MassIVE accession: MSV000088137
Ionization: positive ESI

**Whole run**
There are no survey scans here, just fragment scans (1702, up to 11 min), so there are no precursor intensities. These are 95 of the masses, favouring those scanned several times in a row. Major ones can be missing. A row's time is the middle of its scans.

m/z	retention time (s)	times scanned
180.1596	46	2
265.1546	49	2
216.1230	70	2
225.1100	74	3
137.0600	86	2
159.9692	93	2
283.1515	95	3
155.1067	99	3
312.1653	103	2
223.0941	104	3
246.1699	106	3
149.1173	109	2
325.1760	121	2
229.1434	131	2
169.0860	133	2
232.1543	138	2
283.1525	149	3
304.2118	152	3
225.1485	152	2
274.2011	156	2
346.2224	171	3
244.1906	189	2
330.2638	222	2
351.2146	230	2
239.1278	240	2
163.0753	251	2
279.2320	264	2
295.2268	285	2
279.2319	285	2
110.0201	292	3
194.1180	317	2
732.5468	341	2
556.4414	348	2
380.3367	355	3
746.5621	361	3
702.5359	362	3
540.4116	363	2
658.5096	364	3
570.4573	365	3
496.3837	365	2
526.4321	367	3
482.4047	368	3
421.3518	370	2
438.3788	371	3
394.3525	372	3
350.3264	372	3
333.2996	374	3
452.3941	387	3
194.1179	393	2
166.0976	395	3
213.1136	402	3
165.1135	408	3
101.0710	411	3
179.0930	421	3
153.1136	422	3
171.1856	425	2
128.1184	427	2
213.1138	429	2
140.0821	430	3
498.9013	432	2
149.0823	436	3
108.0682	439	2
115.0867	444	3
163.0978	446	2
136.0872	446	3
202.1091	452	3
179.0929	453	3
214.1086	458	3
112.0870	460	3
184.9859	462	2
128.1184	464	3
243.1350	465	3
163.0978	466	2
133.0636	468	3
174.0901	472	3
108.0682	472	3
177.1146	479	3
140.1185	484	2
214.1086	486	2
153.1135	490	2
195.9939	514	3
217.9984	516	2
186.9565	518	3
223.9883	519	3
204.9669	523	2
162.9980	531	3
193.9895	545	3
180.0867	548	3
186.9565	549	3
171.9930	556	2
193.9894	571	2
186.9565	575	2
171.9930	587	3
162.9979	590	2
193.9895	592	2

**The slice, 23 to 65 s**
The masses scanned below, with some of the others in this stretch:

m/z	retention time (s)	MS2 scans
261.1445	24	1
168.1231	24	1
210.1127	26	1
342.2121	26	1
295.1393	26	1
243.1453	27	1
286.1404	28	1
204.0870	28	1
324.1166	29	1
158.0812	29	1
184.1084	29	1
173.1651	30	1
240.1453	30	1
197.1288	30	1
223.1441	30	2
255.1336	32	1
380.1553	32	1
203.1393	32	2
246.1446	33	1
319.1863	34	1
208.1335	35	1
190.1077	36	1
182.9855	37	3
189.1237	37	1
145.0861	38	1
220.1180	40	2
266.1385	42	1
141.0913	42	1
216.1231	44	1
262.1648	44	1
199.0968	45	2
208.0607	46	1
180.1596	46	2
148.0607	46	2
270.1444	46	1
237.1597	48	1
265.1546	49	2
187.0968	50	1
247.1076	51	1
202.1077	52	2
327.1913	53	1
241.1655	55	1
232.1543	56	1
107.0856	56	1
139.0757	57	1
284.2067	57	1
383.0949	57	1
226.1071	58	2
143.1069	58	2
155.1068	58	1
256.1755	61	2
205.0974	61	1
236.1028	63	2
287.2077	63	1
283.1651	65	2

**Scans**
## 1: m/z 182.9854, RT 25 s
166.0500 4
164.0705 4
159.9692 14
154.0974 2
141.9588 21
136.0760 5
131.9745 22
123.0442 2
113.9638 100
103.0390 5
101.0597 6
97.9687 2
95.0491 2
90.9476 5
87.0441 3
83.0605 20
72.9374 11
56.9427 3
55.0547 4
Likely inorganic or metal-containing ion.

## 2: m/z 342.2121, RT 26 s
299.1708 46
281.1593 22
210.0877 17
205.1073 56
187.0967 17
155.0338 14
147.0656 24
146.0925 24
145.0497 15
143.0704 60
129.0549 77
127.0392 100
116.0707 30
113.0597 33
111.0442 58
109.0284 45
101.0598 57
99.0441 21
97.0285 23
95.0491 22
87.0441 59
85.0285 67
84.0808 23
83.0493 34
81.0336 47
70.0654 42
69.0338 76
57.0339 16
By mass alone: 146.0925 C5H12N3O2+, 129.0549 C6H9O3+, 127.0392 C6H7O3+, 116.0707 C5H10NO2+, 113.0597 C6H9O2+, 111.0442 C6H7O2+, 109.0284 C6H5O2+, 101.0598 C5H9O2+, 99.0441 C5H7O2+, 97.0285 C5H5O2+, 95.0491 C6H7O+, 87.0441 C4H7O2+, 85.0285 C4H5O2+, 84.0808 C5H10N+, 83.0493 C5H7O+, 81.0336 C5H5O+, 70.0654 C4H8N+, 69.0338 C4H5O+, 57.0339 C3H5O+. No formula scored well. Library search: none.

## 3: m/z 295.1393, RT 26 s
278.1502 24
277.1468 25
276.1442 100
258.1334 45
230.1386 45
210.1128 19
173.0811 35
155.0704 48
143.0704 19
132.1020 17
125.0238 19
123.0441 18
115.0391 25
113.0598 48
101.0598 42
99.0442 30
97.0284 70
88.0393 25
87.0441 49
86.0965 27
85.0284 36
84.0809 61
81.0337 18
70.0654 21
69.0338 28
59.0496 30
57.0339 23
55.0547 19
By mass alone: 173.0811 C8H13O4+, 143.0704 C7H11O3+, 132.1020 C6H14NO2+, 115.0391 C5H7O3+, 113.0598 C6H9O2+, 101.0598 C5H9O2+, 99.0442 C5H7O2+, 88.0393 C3H6NO2+, 87.0441 C4H7O2+, 86.0965 C5H12N+, 85.0284 C4H5O2+, 84.0809 C5H10N+, 81.0337 C5H5O+, 70.0654 C4H8N+, 69.0338 C4H5O+, 59.0496 C3H7O+, 57.0339 C3H5O+, 55.0547 C4H7+. No formula scored well. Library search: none.

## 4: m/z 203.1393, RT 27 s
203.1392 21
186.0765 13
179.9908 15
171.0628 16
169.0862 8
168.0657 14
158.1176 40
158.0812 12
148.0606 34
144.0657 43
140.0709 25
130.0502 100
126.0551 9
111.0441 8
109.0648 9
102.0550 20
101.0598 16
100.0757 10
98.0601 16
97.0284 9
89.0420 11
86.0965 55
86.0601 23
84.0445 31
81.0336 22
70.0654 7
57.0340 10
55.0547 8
C9H19N2O3+; most likely C9H18N2O3 as [M+H]+. No structure assigned.
Fragment ions:
  203.1392 = C9H19N2O3+ precursor
  158.1176 = C8H16NO2+ (loss of CH3NO)
  158.0812 = C7H12NO3+ (loss of C2H7N)
  144.0657 = C6H10NO3+ (loss of C3H9N)
  140.0709 = C7H10NO2+
  130.0502 = C5H8NO3+ (loss of C4H11N)
  126.0551 = C6H8NO2+
  111.0441 = C6H7O2+
  109.0648 = C7H9O+
  102.0550 = C4H8NO2+
  101.0598 = C5H9O2+
  100.0757 = C5H10NO+
  98.0601 = C5H8NO+
  97.0284 = C5H5O2+
  86.0965 = C5H12N+
  86.0601 = C4H8NO+
  84.0445 = C4H6NO+
  81.0336 = C5H5O+
  70.0654 = C4H8N+
  57.0340 = C3H5O+
  55.0547 = C4H7+

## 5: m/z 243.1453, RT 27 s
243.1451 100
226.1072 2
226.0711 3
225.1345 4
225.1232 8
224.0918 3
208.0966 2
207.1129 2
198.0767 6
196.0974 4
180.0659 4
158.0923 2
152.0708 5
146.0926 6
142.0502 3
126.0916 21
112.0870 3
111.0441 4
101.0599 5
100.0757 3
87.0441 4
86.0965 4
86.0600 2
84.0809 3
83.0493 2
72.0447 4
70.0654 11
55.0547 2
C10H19N4O3+; most likely C10H18N4O3 as [M+H]+. No structure assigned. A better scan would help confirm this.
Fragment ions:
  243.1451 = C10H19N4O3+ precursor
  225.1345 = C10H17N4O2+ (loss of H2O)
  158.0923 = C6H12N3O2+ (loss of C4H7NO)
  152.0708 = C8H10NO2+ (loss of C2H9N3O)
  146.0926 = C5H12N3O2+ (loss of C5H7NO)
  142.0502 = C6H8NO3+
  126.0916 = C7H12NO+
  112.0870 = C5H10N3+
  111.0441 = C6H7O2+
  101.0599 = C5H9O2+
  100.0757 = C5H10NO+
  87.0441 = C4H7O2+
  86.0965 = C5H12N+
  86.0600 = C4H8NO+
  84.0809 = C5H10N+
  83.0493 = C5H7O+
  72.0447 = C3H6NO+
  70.0654 = C4H8N+
  55.0547 = C4H7+

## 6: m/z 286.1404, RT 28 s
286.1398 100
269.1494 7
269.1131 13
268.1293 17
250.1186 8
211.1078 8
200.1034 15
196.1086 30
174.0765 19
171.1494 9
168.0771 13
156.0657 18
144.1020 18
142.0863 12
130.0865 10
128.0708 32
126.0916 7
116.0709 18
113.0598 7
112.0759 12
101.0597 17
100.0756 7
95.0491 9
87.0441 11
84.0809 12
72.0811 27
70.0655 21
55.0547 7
Losses from the precursor: NH3 to 269.1131, H2O to 268.1293, 2 H2O to 250.1186, C2H5NO2 to 211.1078. Candidate ion formulas, none certain: C12H20N3O5+, score 0.90. Top candidate: [M+H]+ of C12H19N3O5. Assuming C12H20N3O5+: peaks explained: 269.1131 C12H17N2O5+, 268.1293 C12H18N3O4+, 250.1186 C12H16N3O3+, 211.1078 C10H15N2O3+, 200.1034 C8H14N3O3+, 196.1086 C9H14N3O2+, 174.0765 C7H12NO4+, 171.1494 C9H19N2O+, 168.0771 C7H10N3O2+, 156.0657 C7H10NO3+, 144.1020 C7H14NO2+, 142.0863 C7H12NO2+, 130.0865 C6H12NO2+, 128.0708 C6H10NO2+, 126.0916 C7H12NO+, 116.0709 C5H10NO2+, 113.0598 C6H9O2+, 112.0759 C6H10NO+, 101.0597 C5H9O2+, 100.0756 C5H10NO+, 95.0491 C6H7O+, 87.0441 C4H7O2+, 84.0809 C5H10N+, 72.0811 C4H10N+, 70.0655 C4H8N+, 55.0547 C4H7+. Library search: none.

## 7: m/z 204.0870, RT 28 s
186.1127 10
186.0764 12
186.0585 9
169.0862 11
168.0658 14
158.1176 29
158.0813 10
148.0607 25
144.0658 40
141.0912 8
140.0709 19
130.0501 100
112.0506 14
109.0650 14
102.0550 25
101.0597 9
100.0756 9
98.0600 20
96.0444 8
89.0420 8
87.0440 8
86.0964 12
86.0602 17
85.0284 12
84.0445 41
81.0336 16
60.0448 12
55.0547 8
[M+H]+ of C8H13NO5; a weak lead is 2-(propanoylamino)pentanedioic acid, CCC(=O)NC(CCC(=O)O)C(=O)O or something close to it.
Fragment ions:
  186.0764 = C8H12NO4+ (loss of H2O)
  168.0658 = C8H10NO3+ (loss of 2 H2O)
  158.0813 = C7H12NO3+ (loss of CH2O2)
  148.0607 = C5H10NO4+ (loss of C3H4O)
  144.0658 = C6H10NO3+ (loss of C2H4O2)
  140.0709 = C7H10NO2+ (loss of CH2O2 + H2O)
  130.0501 = C5H8NO3+ (loss of C3H6O2)
  109.0650 = C7H9O+ (loss of CH5NO4)
  102.0550 = C4H8NO2+
  101.0597 = C5H9O2+
  100.0756 = C5H10NO+
  98.0600 = C5H8NO+
  96.0444 = C5H6NO+
  87.0440 = C4H7O2+
  86.0964 = C5H12N+
  86.0602 = C4H8NO+
  85.0284 = C4H5O2+
  84.0445 = C4H6NO+
  81.0336 = C5H5O+
  60.0448 = C2H6NO+
  55.0547 = C4H7+
Candidates for C8H13NO5 [M+H]+, with the chance of each:
  2-(propanoylamino)pentanedioic acid, CCC(=O)NC(CCC(=O)O)C(=O)O 0.40
  other 0.60

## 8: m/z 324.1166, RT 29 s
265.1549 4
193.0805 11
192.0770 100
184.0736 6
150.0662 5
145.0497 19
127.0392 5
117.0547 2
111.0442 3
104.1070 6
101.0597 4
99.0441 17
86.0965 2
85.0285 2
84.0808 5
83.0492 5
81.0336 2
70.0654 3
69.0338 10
Ion formula probably C12H19N3NaO6+. This ion alone may not settle the call.
Fragment ions:
  192.0770 = C9H10N3O2+
  150.0662 = C7H8N3O+
  145.0497 = C6H9O4+
  127.0392 = C6H7O3+
  104.1070 = C5H14NO+
  101.0597 = C5H9O2+
  99.0441 = C5H7O2+
  84.0808 = C5H10N+
  83.0492 = C5H7O+
  69.0338 = C4H5O+

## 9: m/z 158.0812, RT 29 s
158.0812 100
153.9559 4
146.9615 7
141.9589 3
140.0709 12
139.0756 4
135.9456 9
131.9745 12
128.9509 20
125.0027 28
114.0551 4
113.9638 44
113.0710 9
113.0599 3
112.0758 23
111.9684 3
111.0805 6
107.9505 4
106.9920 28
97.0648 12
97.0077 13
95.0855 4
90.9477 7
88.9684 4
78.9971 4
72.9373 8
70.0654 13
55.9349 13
C7H12NO3+; most likely C7H11NO3 as [M+H]+. No structure assigned.

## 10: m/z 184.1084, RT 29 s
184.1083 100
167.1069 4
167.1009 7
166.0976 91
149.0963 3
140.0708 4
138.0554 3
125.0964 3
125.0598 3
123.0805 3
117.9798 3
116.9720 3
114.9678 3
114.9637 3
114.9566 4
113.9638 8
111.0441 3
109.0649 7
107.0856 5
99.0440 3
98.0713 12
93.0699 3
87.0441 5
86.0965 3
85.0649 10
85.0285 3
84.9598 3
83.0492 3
C8H14N3O2+; most likely C8H13N3O2 as [M+H]+. No structure assigned.
Fragment ions:
  184.1083 = C8H14N3O2+ precursor
  166.0976 = C8H12N3O+ (loss of H2O)
  140.0708 = C7H10NO2+ (loss of CH4N2)
  109.0649 = C7H9O+ (loss of CH5N3O)
  98.0713 = C4H8N3+ (loss of C4H6O2)
  87.0441 = C4H7O2+ (loss of C4H7N3)
  85.0649 = C5H9O+ (loss of C3H5N3O)
Candidates for C8H13N3O2 [M+H]+, with the chance of each:
  4-[(1-methylimidazol-2-yl)amino]butanoic acid, Cn1ccnc1NCCCC(=O)O 0.19
  other 0.81

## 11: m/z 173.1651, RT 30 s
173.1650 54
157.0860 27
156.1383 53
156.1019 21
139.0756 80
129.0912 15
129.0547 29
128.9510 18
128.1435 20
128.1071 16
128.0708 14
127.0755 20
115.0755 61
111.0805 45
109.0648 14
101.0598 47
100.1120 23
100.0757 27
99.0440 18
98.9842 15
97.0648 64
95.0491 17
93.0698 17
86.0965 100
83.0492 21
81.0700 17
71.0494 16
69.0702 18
C9H21N2O+; most likely C9H20N2O as [M+H]+. No structure assigned. Much of the strong signal is not assigned to this ion.

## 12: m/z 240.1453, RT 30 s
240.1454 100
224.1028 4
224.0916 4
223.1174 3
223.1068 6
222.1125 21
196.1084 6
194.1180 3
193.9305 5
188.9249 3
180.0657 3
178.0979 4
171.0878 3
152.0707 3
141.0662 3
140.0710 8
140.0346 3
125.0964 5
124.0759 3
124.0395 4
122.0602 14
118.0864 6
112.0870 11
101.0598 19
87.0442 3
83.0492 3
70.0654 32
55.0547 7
By mass alone: 171.0878 C6H11N4O2+, 141.0662 C6H9N2O2+, 118.0864 C5H12NO2+, 112.0870 C5H10N3+. No formula scored well. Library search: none.

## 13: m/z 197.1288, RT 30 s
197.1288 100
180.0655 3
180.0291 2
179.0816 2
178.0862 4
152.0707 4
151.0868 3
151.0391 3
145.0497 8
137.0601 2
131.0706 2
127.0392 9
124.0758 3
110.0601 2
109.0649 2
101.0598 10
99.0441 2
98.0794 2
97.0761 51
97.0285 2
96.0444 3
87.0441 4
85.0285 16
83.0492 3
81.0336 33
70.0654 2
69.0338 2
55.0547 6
Candidate ion formulas, none certain: C10H17N2O2+, score 0.67. Assuming C10H17N2O2+: fragments: 152.0707 C8H10NO2+, 151.0868 C8H11N2O+, 137.0601 C8H9O2+, 124.0758 C7H10NO+, 101.0598 C5H9O2+, 97.0761 C5H9N2+, 97.0285 C5H5O2+, 96.0444 C5H6NO+, 87.0441 C4H7O2+, 85.0285 C4H5O2+, 83.0492 C5H7O+, 81.0336 C5H5O+, 69.0338 C4H5O+, 55.0547 C4H7+. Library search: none.

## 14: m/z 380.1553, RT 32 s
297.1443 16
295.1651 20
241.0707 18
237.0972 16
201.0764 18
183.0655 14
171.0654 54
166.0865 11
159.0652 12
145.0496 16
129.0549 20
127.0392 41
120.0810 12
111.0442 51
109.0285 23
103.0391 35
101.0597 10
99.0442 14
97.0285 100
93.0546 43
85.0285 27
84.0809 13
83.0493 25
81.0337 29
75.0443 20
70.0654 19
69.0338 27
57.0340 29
C15H26NO10+; most likely C15H22O10 as [M+NH4]+. No structure assigned.
Fragment ions:
  237.0972 = C9H17O7+
  201.0764 = C9H13O5+
  183.0655 = C9H11O4+
  171.0654 = C8H11O4+
  166.0865 = C9H12NO2+
  159.0652 = C7H11O4+
  145.0496 = C6H9O4+
  129.0549 = C6H9O3+
  127.0392 = C6H7O3+
  111.0442 = C6H7O2+
  109.0285 = C6H5O2+
  103.0391 = C4H7O3+
  101.0597 = C5H9O2+
  99.0442 = C5H7O2+
  97.0285 = C5H5O2+
  93.0546 = C3H9O3+
  85.0285 = C4H5O2+
  83.0493 = C5H7O+
  81.0337 = C5H5O+
  75.0443 = C3H7O2+
  69.0338 = C4H5O+
  57.0340 = C3H5O+

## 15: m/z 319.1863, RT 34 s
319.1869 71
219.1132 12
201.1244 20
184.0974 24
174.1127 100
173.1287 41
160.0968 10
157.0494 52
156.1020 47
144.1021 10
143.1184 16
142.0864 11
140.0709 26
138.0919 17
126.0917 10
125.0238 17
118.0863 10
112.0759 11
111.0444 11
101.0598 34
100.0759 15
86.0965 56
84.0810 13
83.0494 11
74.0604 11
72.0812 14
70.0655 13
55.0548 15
C14H27N2O6+; most likely C14H26N2O6 as [M+H]+. No structure assigned.
Fragment ions:
  319.1869 = C14H27N2O6+ precursor
  219.1132 = C12H15N2O2+
  201.1244 = C9H17N2O3+
  184.0974 = C9H14NO3+
  174.1127 = C8H16NO3+
  173.1287 = C8H17N2O2+
  160.0968 = C7H14NO3+
  157.0494 = C7H9O4+
  156.1020 = C8H14NO2+
  144.1021 = C7H14NO2+
  143.1184 = C7H15N2O+
  142.0864 = C7H12NO2+
  140.0709 = C7H10NO2+
  138.0919 = C8H12NO+
  126.0917 = C7H12NO+
  125.0238 = C6H5O3+
  118.0863 = C5H12NO2+
  112.0759 = C6H10NO+
  111.0444 = C6H7O2+
  101.0598 = C5H9O2+
  100.0759 = C5H10NO+
  86.0965 = C5H12N+
  84.0810 = C5H10N+
  83.0494 = C5H7O+
  74.0604 = C3H8NO+
  72.0812 = C4H10N+
  70.0655 = C4H8N+
  55.0548 = C4H7+

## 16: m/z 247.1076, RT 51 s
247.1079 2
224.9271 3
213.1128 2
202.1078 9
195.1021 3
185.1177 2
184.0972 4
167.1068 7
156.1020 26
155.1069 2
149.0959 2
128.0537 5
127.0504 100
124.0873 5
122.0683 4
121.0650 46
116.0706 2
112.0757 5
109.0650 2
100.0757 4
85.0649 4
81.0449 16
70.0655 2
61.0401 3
C13H15N2O3+; most likely C13H14N2O3 as [M+H]+. No structure assigned.
Fragment ions:
  247.1079 = C13H15N2O3+ precursor
  127.0504 = C5H7N2O2+
  121.0650 = C8H9O+
  112.0757 = C6H10NO+
  85.0649 = C5H9O+
  81.0449 = C4H5N2+

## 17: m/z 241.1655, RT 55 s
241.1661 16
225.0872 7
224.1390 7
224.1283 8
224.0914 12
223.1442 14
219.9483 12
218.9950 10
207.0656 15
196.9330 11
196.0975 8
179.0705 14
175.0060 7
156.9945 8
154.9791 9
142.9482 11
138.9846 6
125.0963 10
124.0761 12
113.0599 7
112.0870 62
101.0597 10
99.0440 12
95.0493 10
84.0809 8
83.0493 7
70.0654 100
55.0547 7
By mass alone: 124.0761 C7H10NO+, 112.0870 C5H10N3+, 84.0809 C5H10N+, 70.0654 C4H8N+. Candidate ion formulas, none certain: C11H21N4O2+, score 0.35. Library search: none.

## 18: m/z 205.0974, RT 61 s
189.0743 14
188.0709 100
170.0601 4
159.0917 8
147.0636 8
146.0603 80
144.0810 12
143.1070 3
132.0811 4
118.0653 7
[M+H]+ of Tryptophan (C11H12N2O2); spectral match. C(N)(Cc1c[nH]c2ccccc12)C(=O)O Could also be O=C(O)CNCc1c[nH]c2ccccc12.
Fragment ions:
  188.0709 = C11H10NO2+ (loss of NH3)
  170.0601 = C11H8NO+ (loss of H2O + NH3)
  159.0917 = C10H11N2+ (loss of CH2O2)
  146.0603 = C9H8NO+ (loss of C2H5NO)
  144.0810 = C10H10N+ (loss of CH3NO2)
  132.0811 = C9H10N+ (loss of C2H3NO2)
  118.0653 = C8H8N+ (loss of C3H5NO2)

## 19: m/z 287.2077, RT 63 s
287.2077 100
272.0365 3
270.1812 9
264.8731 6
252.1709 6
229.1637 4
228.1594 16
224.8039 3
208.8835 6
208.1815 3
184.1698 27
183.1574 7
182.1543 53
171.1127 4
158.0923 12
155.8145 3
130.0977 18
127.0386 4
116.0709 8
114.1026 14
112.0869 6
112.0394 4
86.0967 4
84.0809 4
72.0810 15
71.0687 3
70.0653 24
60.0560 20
C13H27N4O3+; most likely C13H26N4O3 as [M+H]+. No structure assigned. Class: Carboxylic acids and derivatives.
Fragment ions:
  287.2077 = C13H27N4O3+ precursor
  270.1812 = C13H24N3O3+ (loss of NH3)
  252.1709 = C13H22N3O2+ (loss of H2O + NH3)
  228.1594 = C12H22NO3+ (loss of CH5N3)
  208.1815 = C12H22N3+ (loss of CH5NO3)
  184.1698 = C11H22NO+
  182.1543 = C11H20NO+
  171.1127 = C8H15N2O2+
  158.0923 = C6H12N3O2+
  130.0977 = C5H12N3O+
  127.0386 = C6H7O3+
  116.0709 = C5H10NO2+
  114.1026 = C5H12N3+
  112.0869 = C5H10N3+
  112.0394 = C5H6NO2+
  86.0967 = C5H12N+
  84.0809 = C5H10N+
  72.0810 = C4H10N+
  70.0653 = C4H8N+

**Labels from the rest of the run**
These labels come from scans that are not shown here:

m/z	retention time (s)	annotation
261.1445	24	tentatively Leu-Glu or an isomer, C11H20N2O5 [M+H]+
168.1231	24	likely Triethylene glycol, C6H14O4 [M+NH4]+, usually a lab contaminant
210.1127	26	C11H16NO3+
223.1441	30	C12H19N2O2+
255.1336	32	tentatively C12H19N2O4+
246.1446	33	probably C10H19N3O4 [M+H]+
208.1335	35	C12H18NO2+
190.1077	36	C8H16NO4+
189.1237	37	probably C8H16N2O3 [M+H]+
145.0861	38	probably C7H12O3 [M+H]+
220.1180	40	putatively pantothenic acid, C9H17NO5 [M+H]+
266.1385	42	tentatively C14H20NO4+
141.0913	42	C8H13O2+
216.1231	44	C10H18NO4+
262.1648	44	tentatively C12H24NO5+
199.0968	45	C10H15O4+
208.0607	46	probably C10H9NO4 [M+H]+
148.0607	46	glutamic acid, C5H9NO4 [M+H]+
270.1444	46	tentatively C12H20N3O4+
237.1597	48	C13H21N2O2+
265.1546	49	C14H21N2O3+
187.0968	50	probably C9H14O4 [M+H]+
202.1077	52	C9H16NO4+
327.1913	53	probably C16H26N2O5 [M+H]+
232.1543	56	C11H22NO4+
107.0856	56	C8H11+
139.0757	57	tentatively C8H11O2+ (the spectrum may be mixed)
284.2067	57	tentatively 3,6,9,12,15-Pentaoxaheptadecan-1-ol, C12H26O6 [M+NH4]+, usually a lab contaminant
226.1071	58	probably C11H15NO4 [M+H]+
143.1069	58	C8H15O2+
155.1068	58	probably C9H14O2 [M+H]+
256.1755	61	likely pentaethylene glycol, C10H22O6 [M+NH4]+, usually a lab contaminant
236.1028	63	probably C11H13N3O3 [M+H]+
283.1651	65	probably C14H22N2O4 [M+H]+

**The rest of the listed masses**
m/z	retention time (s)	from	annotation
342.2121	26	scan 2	unknown
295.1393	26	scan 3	unknown
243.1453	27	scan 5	probably C10H18N4O3 [M+H]+
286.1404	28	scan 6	unknown
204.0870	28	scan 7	tentatively 2-(propanoylamino)pentanedioic acid or an isomer, C8H13NO5 [M+H]+
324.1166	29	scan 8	tentatively C12H19N3NaO6+
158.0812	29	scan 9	probably C7H11NO3 [M+H]+
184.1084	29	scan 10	probably C8H13N3O2 [M+H]+
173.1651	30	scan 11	probably C9H20N2O [M+H]+ (the spectrum may be mixed)
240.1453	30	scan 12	unknown
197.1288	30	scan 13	unknown
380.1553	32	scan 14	probably C15H22O10 [M+NH4]+
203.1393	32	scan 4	probably C9H18N2O3 [M+H]+
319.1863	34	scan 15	probably C14H26N2O6 [M+H]+
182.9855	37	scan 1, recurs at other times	probably an inorganic or metal-containing ion (perhaps background, or a peak's tail)
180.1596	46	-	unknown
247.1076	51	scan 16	probably C13H14N2O3 [M+H]+
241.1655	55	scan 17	unknown
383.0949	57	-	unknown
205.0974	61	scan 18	putatively Tryptophan or an isomer, C11H12N2O2 [M+H]+
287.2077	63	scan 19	probably C13H26N4O3 [M+H]+